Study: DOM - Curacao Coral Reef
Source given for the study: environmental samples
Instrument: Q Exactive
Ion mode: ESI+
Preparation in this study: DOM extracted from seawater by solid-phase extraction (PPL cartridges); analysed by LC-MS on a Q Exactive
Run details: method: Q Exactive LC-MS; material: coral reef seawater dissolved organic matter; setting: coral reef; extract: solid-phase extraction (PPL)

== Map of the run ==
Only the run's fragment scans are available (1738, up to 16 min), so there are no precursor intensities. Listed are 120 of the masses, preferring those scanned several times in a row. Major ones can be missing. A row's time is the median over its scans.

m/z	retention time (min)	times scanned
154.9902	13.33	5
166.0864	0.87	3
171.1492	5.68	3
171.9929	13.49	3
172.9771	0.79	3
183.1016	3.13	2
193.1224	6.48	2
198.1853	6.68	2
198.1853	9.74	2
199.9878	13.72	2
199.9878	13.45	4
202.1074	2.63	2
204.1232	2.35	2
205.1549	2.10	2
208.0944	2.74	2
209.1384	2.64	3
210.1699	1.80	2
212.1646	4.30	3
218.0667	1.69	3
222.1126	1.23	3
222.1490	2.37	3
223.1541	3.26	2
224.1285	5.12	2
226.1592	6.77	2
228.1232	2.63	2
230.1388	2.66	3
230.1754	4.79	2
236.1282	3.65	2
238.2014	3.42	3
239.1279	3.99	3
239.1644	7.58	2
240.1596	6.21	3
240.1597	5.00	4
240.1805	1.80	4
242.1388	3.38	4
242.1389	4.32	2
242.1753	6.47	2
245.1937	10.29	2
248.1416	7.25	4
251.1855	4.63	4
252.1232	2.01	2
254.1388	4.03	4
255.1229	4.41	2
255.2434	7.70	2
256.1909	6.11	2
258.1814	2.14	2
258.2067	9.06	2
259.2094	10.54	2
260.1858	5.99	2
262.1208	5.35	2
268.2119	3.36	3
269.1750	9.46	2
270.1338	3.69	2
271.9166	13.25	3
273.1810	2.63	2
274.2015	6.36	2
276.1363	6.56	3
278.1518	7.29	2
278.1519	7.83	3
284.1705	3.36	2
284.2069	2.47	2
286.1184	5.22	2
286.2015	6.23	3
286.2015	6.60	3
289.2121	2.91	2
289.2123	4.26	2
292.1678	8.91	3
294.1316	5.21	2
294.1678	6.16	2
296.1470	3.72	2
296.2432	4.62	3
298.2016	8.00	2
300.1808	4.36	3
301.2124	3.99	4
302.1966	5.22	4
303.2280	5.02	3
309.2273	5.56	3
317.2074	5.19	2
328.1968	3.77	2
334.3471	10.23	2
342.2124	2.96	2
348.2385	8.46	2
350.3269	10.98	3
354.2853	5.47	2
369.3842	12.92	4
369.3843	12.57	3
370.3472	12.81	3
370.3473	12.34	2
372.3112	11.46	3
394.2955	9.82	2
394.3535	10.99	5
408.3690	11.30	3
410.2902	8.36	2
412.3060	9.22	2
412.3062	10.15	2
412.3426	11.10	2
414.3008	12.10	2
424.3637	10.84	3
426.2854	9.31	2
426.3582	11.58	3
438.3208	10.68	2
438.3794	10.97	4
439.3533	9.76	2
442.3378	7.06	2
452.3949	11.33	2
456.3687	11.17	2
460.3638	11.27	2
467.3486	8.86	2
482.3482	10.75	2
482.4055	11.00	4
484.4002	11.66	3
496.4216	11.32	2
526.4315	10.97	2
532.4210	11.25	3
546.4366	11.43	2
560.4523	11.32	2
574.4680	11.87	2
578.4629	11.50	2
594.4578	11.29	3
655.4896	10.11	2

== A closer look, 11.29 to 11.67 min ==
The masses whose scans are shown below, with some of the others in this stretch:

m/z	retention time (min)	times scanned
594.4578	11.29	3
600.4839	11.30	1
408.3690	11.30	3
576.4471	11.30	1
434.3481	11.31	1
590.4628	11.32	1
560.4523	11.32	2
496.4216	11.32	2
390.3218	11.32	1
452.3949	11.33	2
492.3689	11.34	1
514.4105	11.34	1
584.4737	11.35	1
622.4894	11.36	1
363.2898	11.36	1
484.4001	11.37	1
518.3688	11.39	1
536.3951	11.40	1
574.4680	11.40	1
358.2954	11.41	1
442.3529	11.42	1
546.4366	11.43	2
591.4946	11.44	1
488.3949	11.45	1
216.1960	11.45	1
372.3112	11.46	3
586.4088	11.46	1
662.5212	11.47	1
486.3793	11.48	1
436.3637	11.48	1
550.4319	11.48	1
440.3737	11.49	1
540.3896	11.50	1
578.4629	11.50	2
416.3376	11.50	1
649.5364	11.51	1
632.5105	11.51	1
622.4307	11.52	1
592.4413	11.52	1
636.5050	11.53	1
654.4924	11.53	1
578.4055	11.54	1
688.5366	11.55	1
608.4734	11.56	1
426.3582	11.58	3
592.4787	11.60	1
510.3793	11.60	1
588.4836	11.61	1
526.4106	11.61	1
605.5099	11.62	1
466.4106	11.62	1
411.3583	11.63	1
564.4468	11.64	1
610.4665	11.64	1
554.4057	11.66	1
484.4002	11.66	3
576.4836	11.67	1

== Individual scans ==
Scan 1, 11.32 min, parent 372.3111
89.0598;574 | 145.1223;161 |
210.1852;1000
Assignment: Composition C21H42NO4+; not identified further. Confidence 0.94.
Peak formulas, by exact mass: 145.1223: C8H17O2+; 210.1852: C13H24NO+ (loss of C8H18O3)

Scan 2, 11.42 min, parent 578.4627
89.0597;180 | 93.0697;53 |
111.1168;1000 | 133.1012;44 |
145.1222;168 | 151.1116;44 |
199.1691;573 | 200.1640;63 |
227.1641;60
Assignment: Candidate ion formulas, none certain: C31H64NO8+ 0.83. The first would be C31H60O8 as [M+NH4]+. Under C31H64NO8+: assigned ions: 227.1641 C13H23O3+, 200.1640 C11H22NO2+, 199.1691 C12H23O2+, 151.1116 C10H15O+, 145.1222 C8H17O2+, 133.1012 C10H13+, 111.1168 C8H15+, 93.0697 C7H9+.

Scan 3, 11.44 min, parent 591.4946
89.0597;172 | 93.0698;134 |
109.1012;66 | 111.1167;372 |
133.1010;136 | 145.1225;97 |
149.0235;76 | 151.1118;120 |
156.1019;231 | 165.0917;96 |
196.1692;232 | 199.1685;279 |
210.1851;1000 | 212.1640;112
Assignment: Candidate ion formulas, none certain: C32H67N2O7+ 0.77. Under C32H67N2O7+: assigned product ions: 212.1640 C12H22NO2+, 210.1851 C13H24NO+, 199.1685 C12H23O2+, 196.1692 C12H22NO+, 165.0917 C10H13O2+, 156.1019 C8H14NO2+, 151.1118 C10H15O+, 149.0235 C8H5O3+, 145.1225 C8H17O2+, 133.1010 C10H13+, 111.1167 C8H15+, 109.1012 C8H13+, 93.0698 C7H9+.

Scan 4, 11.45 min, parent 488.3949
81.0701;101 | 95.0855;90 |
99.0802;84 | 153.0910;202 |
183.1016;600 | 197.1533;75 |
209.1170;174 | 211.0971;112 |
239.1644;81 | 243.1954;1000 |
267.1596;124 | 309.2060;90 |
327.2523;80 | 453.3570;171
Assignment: Ion C27H54NO6+, likely [M+NH4]+ of C27H50O6; structure open. Confidence 0.95.
Peak formulas, by exact mass: 81.0701: C6H9+; 95.0855: C7H11+; 99.0802: C6H11O+; 153.0910: C9H13O2+; 183.1016: C10H15O3+; 197.1533: C12H21O2+; 209.1170: C12H17O3+; 211.0971: C11H15O4+; 239.1644: C14H23O3+; 243.1954: C14H27O3+; 267.1596: C15H23O4+; 327.2523: C19H35O4+ (loss of C8H19NO2); 453.3570: C27H49O5+ (loss of H2O + NH3)

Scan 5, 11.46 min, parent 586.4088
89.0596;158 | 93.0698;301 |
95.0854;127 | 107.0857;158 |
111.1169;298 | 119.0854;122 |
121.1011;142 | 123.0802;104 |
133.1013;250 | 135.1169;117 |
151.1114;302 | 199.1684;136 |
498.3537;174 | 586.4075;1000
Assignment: Fragments with one fitting formula: 151.1114 C10H15O+, 135.1169 C10H15+, 133.1013 C10H13+, 123.0802 C8H11O+, 119.0854 C9H11+, 111.1169 C8H15+, 107.0857 C8H11+, 95.0854 C7H11+, 93.0698 C7H9+, 89.0596 C4H9O2+. Candidate ion formulas, none certain: C28H61NO9P+ 0.14.

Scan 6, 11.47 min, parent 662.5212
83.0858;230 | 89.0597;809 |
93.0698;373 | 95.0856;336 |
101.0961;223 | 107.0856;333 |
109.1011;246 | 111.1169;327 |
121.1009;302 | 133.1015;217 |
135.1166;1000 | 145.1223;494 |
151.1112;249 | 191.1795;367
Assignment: Candidate ion formulas, none certain: C36H72NO9+ 0.75. The first would be C36H68O9 as [M+NH4]+. Under C36H72NO9+: assigned product ions: 191.1795 C14H23+, 151.1112 C10H15O+, 145.1223 C8H17O2+, 135.1166 C10H15+, 133.1015 C10H13+, 111.1169 C8H15+, 109.1011 C8H13+, 107.0856 C8H11+, 101.0961 C6H13O+, 95.0856 C7H11+, 93.0698 C7H9+, 83.0858 C6H11+.

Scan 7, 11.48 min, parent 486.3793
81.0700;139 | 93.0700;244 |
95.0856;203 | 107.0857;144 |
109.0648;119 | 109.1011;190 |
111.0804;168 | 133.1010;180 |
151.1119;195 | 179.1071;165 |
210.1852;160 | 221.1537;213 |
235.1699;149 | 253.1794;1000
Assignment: Ion C27H52NO6+, likely [M+NH4]+ of C27H48O6; structure open. Confidence 0.79.
Peak formulas, by exact mass: 81.0700: C6H9+; 93.0700: C7H9+; 95.0856: C7H11+; 107.0857: C8H11+; 109.0648: C7H9O+; 109.1011: C8H13+; 111.0804: C7H11O+; 133.1010: C10H13+; 151.1119: C10H15O+; 179.1071: C11H15O2+; 210.1852: C13H24NO+; 221.1537: C14H21O2+; 235.1699: C15H23O2+; 253.1794: C15H25O3+

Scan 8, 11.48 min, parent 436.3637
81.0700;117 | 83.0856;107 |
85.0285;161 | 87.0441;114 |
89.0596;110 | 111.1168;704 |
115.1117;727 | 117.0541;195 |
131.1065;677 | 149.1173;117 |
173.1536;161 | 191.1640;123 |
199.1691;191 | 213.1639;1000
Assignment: Ion C23H50NO6+, likely [M+NH4]+ of C23H46O6; structure open. This scan alone may not settle the call. Confidence 0.75.
Peak formulas, by exact mass: 81.0700: C6H9+; 83.0856: C6H11+; 85.0285: C4H5O2+; 87.0441: C4H7O2+; 111.1168: C8H15+; 115.1117: C7H15O+; 117.0541: C5H9O3+; 131.1065: C7H15O2+; 149.1173: C7H17O3+; 173.1536: C10H21O2+; 191.1640: C10H23O3+; 199.1691: C12H23O2+; 213.1639: C16H21+

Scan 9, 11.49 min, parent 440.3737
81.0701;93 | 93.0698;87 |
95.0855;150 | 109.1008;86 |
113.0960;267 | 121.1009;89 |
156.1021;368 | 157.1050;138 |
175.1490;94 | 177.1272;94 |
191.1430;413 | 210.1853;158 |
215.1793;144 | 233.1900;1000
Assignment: Tentative composition C26H50NO4+. Confidence 0.81.
Ranked candidates for C26H46O4 [M+NH4]+: CCC1C(O)C2C3CCC(C(C)CCCO)C3(C)CC(O)C2C2(C)CCC(O)CC12: 0.15; CCC1C(O)C2C(C)CCC(C(C)CCC(=O)O)CCCC2C2(C)CCC(O)CC12: 0.06; other: 0.79
Peak formulas, by exact mass: 81.0701: C6H9+; 93.0698: C7H9+; 95.0855: C7H11+; 109.1008: C8H13+; 113.0960: C7H13O+; 156.1021: C8H14NO2+; 175.1490: C13H19+; 177.1272: C12H17O+; 191.1430: C13H19O+; 210.1853: C13H24NO+; 215.1793: C16H23+; 233.1900: C16H25O+

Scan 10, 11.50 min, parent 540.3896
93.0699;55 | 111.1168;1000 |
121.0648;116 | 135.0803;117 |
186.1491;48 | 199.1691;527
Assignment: Tentative composition C30H54NO7+. Confidence 0.72.
Peak formulas, by exact mass: 93.0699: C7H9+; 111.1168: C8H15+; 121.0648: C8H9O+; 135.0803: C9H11O+; 186.1491: C10H20NO2+; 199.1691: C12H23O2+

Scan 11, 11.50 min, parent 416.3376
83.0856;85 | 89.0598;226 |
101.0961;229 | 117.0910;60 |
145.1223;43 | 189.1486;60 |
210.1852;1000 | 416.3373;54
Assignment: Tentative composition C23H46NO5+. Confidence 0.74.
Peak formulas, by exact mass: 83.0856: C6H11+; 101.0961: C6H13O+; 117.0910: C6H13O2+; 145.1223: C8H17O2+; 189.1486: C10H21O3+; 210.1852: C13H24NO+; 416.3373: C23H46NO5+ (precursor)

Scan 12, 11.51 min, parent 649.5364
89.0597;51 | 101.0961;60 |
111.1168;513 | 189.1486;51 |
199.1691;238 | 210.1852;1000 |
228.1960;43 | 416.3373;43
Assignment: Fragments with one fitting formula: 111.1168 C8H15+, 101.0961 C6H13O+, 89.0597 C4H9O2+. Candidate ion formulas, none certain: C35H73N2O8+ 0.42.

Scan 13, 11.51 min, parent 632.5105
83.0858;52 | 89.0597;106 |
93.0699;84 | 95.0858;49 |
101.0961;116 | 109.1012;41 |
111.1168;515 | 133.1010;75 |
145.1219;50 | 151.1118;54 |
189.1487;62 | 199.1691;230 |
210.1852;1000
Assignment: Tentative composition C35H70NO8+. Confidence 0.57.
Peak formulas, by exact mass: 83.0858: C6H11+; 93.0699: C7H9+; 95.0858: C7H11+; 101.0961: C6H13O+; 109.1012: C8H13+; 111.1168: C8H15+; 133.1010: C10H13+; 145.1219: C8H17O2+; 151.1118: C10H15O+; 189.1487: C10H21O3+; 199.1691: C12H23O2+; 210.1852: C13H24NO+

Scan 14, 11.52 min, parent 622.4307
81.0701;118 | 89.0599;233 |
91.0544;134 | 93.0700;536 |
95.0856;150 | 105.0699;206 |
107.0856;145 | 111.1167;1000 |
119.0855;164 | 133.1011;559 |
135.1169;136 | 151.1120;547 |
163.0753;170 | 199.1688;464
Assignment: Tentative composition C35H60NO8+. Confidence 0.57.
Peak formulas, by exact mass: 81.0701: C6H9+; 91.0544: C7H7+; 93.0700: C7H9+; 95.0856: C7H11+; 105.0699: C8H9+; 107.0856: C8H11+; 111.1167: C8H15+; 119.0855: C9H11+; 133.1011: C10H13+; 135.1169: C10H15+; 151.1120: C10H15O+; 163.0753: C10H11O2+; 199.1688: C12H23O2+

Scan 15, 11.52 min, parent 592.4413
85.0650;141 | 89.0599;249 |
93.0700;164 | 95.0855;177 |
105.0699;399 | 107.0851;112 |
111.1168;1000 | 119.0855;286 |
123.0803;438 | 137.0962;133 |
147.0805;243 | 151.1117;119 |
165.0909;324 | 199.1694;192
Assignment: Candidate ion formulas, none certain: C31H62NO9+ 0.67. Under C31H62NO9+: assigned product ions: 199.1694 C12H23O2+, 165.0909 C10H13O2+, 151.1117 C10H15O+, 147.0805 C10H11O+, 137.0962 C9H13O+, 123.0803 C8H11O+, 119.0855 C9H11+, 111.1168 C8H15+, 107.0851 C8H11+, 105.0699 C8H9+, 95.0855 C7H11+, 93.0700 C7H9+, 85.0650 C5H9O+.

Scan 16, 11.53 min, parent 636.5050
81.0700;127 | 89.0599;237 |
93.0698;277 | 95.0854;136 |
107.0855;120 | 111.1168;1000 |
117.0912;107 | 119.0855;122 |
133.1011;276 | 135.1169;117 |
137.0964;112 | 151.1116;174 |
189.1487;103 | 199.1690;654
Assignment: Candidate ion formulas, none certain: C34H70NO9+ 0.82. The first would be C34H66O9 as [M+NH4]+. Under C34H70NO9+: fragments: 199.1690 C12H23O2+, 189.1487 C10H21O3+, 151.1116 C10H15O+, 137.0964 C9H13O+, 135.1169 C10H15+, 133.1011 C10H13+, 119.0855 C9H11+, 117.0912 C6H13O2+, 111.1168 C8H15+, 107.0855 C8H11+, 95.0854 C7H11+, 93.0698 C7H9+, 81.0700 C6H9+.

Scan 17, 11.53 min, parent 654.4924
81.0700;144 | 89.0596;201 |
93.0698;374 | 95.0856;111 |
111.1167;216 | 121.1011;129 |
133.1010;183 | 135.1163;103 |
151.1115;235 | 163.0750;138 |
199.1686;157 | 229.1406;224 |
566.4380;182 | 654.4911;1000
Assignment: Fragments with one fitting formula: 151.1115 C10H15O+, 135.1163 C10H15+, 133.1010 C10H13+, 111.1167 C8H15+, 95.0856 C7H11+, 93.0698 C7H9+, 89.0596 C4H9O2+, 81.0700 C6H9+. Candidate ion formulas, none certain: C35H69NNaO8+ 0.09.

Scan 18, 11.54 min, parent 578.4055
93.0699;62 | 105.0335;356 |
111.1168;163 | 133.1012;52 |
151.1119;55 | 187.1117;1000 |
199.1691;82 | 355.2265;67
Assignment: Tentative composition C33H56NO7+. Confidence 0.57.
Peak formulas, by exact mass: 93.0699: C7H9+; 105.0335: C7H5O+; 111.1168: C8H15+; 133.1012: C10H13+; 151.1119: C10H15O+; 187.1117: C13H15O+; 199.1691: C12H23O2+

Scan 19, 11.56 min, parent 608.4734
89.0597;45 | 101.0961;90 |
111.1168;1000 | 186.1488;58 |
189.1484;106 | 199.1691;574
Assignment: Candidate ion formulas, none certain: C32H66NO9+ 0.76. The first would be C32H62O9 as [M+NH4]+. Under C32H66NO9+: fragments: 199.1691 C12H23O2+, 189.1484 C10H21O3+, 186.1488 C10H20NO2+, 111.1168 C8H15+, 101.0961 C6H13O+.

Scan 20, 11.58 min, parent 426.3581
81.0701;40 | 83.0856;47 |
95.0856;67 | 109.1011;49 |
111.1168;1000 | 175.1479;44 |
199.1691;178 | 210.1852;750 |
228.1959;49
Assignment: Tentative composition C25H48NO4+. Confidence 0.63.
Peak formulas, by exact mass: 81.0701: C6H9+; 83.0856: C6H11+; 95.0856: C7H11+; 109.1011: C8H13+; 111.1168: C8H15+; 175.1479: C13H19+; 199.1691: C12H23O2+; 210.1852: C13H24NO+; 228.1959: C13H26NO2+ (loss of C12H22O2)

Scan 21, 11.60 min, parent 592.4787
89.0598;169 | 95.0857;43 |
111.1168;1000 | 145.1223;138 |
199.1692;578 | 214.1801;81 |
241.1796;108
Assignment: Candidate ion formulas, none certain: C32H66NO8+ 0.88. The first would be C32H62O8 as [M+NH4]+. Under C32H66NO8+: peaks explained: 241.1796 C14H25O3+, 214.1801 C12H24NO2+, 199.1692 C12H23O2+, 145.1223 C8H17O2+, 111.1168 C8H15+, 95.0857 C7H11+.

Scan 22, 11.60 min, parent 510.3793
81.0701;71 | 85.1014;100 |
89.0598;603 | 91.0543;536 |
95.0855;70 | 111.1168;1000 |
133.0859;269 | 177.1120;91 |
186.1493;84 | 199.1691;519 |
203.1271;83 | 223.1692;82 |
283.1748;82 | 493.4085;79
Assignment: Tentative composition C29H52NO6+. Confidence 0.81.
Peak formulas, by exact mass: 81.0701: C6H9+; 85.1014: C6H13+; 91.0543: C7H7+; 95.0855: C7H11+; 111.1168: C8H15+; 186.1493: C10H20NO2+; 199.1691: C12H23O2+; 203.1271: C10H19O4+; 223.1692: C14H23O2+

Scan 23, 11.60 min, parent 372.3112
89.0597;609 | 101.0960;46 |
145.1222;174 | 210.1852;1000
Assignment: Composition C21H42NO4+; not identified further. Confidence 0.94.
Peak formulas, by exact mass: 101.0960: C6H13O+; 145.1222: C8H17O2+; 210.1852: C13H24NO+ (loss of C8H18O3)

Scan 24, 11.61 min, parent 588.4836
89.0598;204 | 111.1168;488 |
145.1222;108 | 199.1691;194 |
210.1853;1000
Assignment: The ion is best explained as C33H66NO7+.
Peak formulas, by exact mass: 111.1168: C8H15+; 145.1222: C8H17O2+; 199.1691: C12H23O2+; 210.1853: C13H24NO+

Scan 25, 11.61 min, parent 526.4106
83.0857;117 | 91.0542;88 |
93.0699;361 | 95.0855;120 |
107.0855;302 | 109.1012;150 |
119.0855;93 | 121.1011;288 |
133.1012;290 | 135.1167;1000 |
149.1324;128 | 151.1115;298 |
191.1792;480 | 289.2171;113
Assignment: Composition C30H56NO6+; not identified further. Confidence 0.97.
Peak formulas, by exact mass: 83.0857: C6H11+; 91.0542: C7H7+; 93.0699: C7H9+; 95.0855: C7H11+; 107.0855: C8H11+; 109.1012: C8H13+; 119.0855: C9H11+; 133.1012: C10H13+; 135.1167: C10H15+; 149.1324: C11H17+; 151.1115: C10H15O+; 191.1792: C14H23+; 289.2171: C19H29O2+

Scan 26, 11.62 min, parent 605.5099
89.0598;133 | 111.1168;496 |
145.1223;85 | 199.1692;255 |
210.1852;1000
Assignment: Formula only (level 4): ion C33H69N2O7+; adduct uncertain.
Peak formulas, by exact mass: 111.1168: C8H15+; 145.1223: C8H17O2+; 199.1692: C12H23O2+; 210.1852: C13H24NO+

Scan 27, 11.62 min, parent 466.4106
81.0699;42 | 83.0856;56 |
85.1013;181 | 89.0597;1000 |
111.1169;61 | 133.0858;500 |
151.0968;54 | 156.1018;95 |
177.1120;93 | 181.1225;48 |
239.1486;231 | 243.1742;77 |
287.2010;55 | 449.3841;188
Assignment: [M+NH4]+ of C25H52O6; a weak lead is CCCCCCCCCCCCCCCOCCOCCOCCOCCOCCO or something close to it. Confidence 0.51. Likely class: Organooxygen compounds.
Peak formulas, by exact mass: 81.0699: C6H9+; 83.0856: C6H11+; 85.1013: C6H13+; 111.1169: C8H15+; 151.0968: C6H15O4+; 156.1018: C8H14NO2+; 181.1225: C11H17O2+; 239.1486: C10H23O6+; 449.3841: C25H53O6+ (loss of NH3)

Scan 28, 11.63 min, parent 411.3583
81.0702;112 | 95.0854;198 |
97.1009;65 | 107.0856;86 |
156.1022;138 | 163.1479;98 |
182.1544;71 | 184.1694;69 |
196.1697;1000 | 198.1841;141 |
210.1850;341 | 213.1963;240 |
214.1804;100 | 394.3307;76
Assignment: Composition C24H47N2O3+; not identified further. Confidence 0.90.
Peak formulas, by exact mass: 81.0702: C6H9+; 95.0854: C7H11+; 97.1009: C7H13+; 107.0856: C8H11+; 156.1022: C8H14NO2+; 163.1479: C12H19+; 182.1544: C11H20NO+; 184.1694: C11H22NO+; 196.1697: C12H22NO+; 210.1850: C13H24NO+; 213.1963: C12H25N2O+ (loss of C12H22O2); 214.1804: C12H24NO2+ (loss of C12H23NO); 394.3307: C24H44NO3+ (loss of NH3)

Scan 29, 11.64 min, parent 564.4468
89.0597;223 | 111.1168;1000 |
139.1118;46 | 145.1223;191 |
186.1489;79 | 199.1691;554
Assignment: Candidate ion formulas, none certain: C30H62NO8+ 0.90. The first would be C30H58O8 as [M+NH4]+. Under C30H62NO8+: fragment formulas: 199.1691 C12H23O2+, 186.1489 C10H20NO2+, 145.1223 C8H17O2+, 139.1118 C9H15O+, 111.1168 C8H15+.

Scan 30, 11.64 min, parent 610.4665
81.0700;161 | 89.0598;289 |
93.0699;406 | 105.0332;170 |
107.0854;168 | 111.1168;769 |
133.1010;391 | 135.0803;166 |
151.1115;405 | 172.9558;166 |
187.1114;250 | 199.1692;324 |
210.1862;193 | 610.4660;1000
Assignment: Fragments with one fitting formula: 151.1115 C10H15O+, 135.0803 C9H11O+, 133.1010 C10H13+, 111.1168 C8H15+, 107.0854 C8H11+, 93.0699 C7H9+, 89.0598 C4H9O2+, 81.0700 C6H9+. Candidate ion formulas, none certain: C35H64NO7+ 0.29.

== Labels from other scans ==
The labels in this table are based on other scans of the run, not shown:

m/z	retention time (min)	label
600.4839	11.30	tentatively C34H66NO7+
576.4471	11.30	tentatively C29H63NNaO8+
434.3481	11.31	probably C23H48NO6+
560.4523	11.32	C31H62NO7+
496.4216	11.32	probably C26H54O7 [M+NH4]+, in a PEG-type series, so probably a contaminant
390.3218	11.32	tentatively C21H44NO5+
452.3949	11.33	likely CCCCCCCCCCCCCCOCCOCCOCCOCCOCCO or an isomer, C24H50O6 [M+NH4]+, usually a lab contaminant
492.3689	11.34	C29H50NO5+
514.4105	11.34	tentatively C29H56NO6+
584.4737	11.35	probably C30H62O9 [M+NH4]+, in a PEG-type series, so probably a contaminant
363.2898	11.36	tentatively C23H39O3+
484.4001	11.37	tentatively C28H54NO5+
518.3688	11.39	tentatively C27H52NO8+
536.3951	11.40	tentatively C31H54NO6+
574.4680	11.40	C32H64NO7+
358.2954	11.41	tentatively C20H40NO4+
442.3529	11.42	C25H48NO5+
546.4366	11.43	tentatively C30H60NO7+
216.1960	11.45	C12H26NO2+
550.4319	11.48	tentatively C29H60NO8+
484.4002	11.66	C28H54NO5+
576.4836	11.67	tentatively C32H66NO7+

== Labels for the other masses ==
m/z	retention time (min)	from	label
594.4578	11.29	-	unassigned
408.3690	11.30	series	likely an ethoxylated polymer, one of a series with steps of C2H4O
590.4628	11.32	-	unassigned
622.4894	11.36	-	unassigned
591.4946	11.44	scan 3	unassigned
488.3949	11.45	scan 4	probably C27H50O6 [M+NH4]+
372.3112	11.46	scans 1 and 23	C21H42NO4+
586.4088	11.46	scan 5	unassigned
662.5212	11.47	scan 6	unassigned
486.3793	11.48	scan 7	probably C27H48O6 [M+NH4]+
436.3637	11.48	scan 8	probably C23H46O6 [M+NH4]+
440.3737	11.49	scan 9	tentatively C26H50NO4+
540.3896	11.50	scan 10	tentatively C30H54NO7+
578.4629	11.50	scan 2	unassigned
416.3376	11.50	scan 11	tentatively C23H46NO5+
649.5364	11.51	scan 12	unassigned
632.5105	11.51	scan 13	tentatively C35H70NO8+
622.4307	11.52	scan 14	tentatively C35H60NO8+
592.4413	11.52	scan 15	unassigned
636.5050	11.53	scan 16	unassigned
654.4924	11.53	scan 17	unassigned
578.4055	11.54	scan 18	tentatively C33H56NO7+
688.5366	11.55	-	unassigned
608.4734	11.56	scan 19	unassigned
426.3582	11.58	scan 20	tentatively C25H48NO4+
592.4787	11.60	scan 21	unassigned
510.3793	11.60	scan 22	tentatively C29H52NO6+
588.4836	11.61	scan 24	C33H66NO7+
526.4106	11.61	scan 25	C30H56NO6+
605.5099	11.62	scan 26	C33H69N2O7+
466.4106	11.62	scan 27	tentatively CCCCCCCCCCCCCCCOCCOCCOCCOCCOCCO or an isomer, C25H52O6 [M+NH4]+, usually a lab contaminant
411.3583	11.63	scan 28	C24H47N2O3+
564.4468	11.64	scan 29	unassigned
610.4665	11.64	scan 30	unassigned
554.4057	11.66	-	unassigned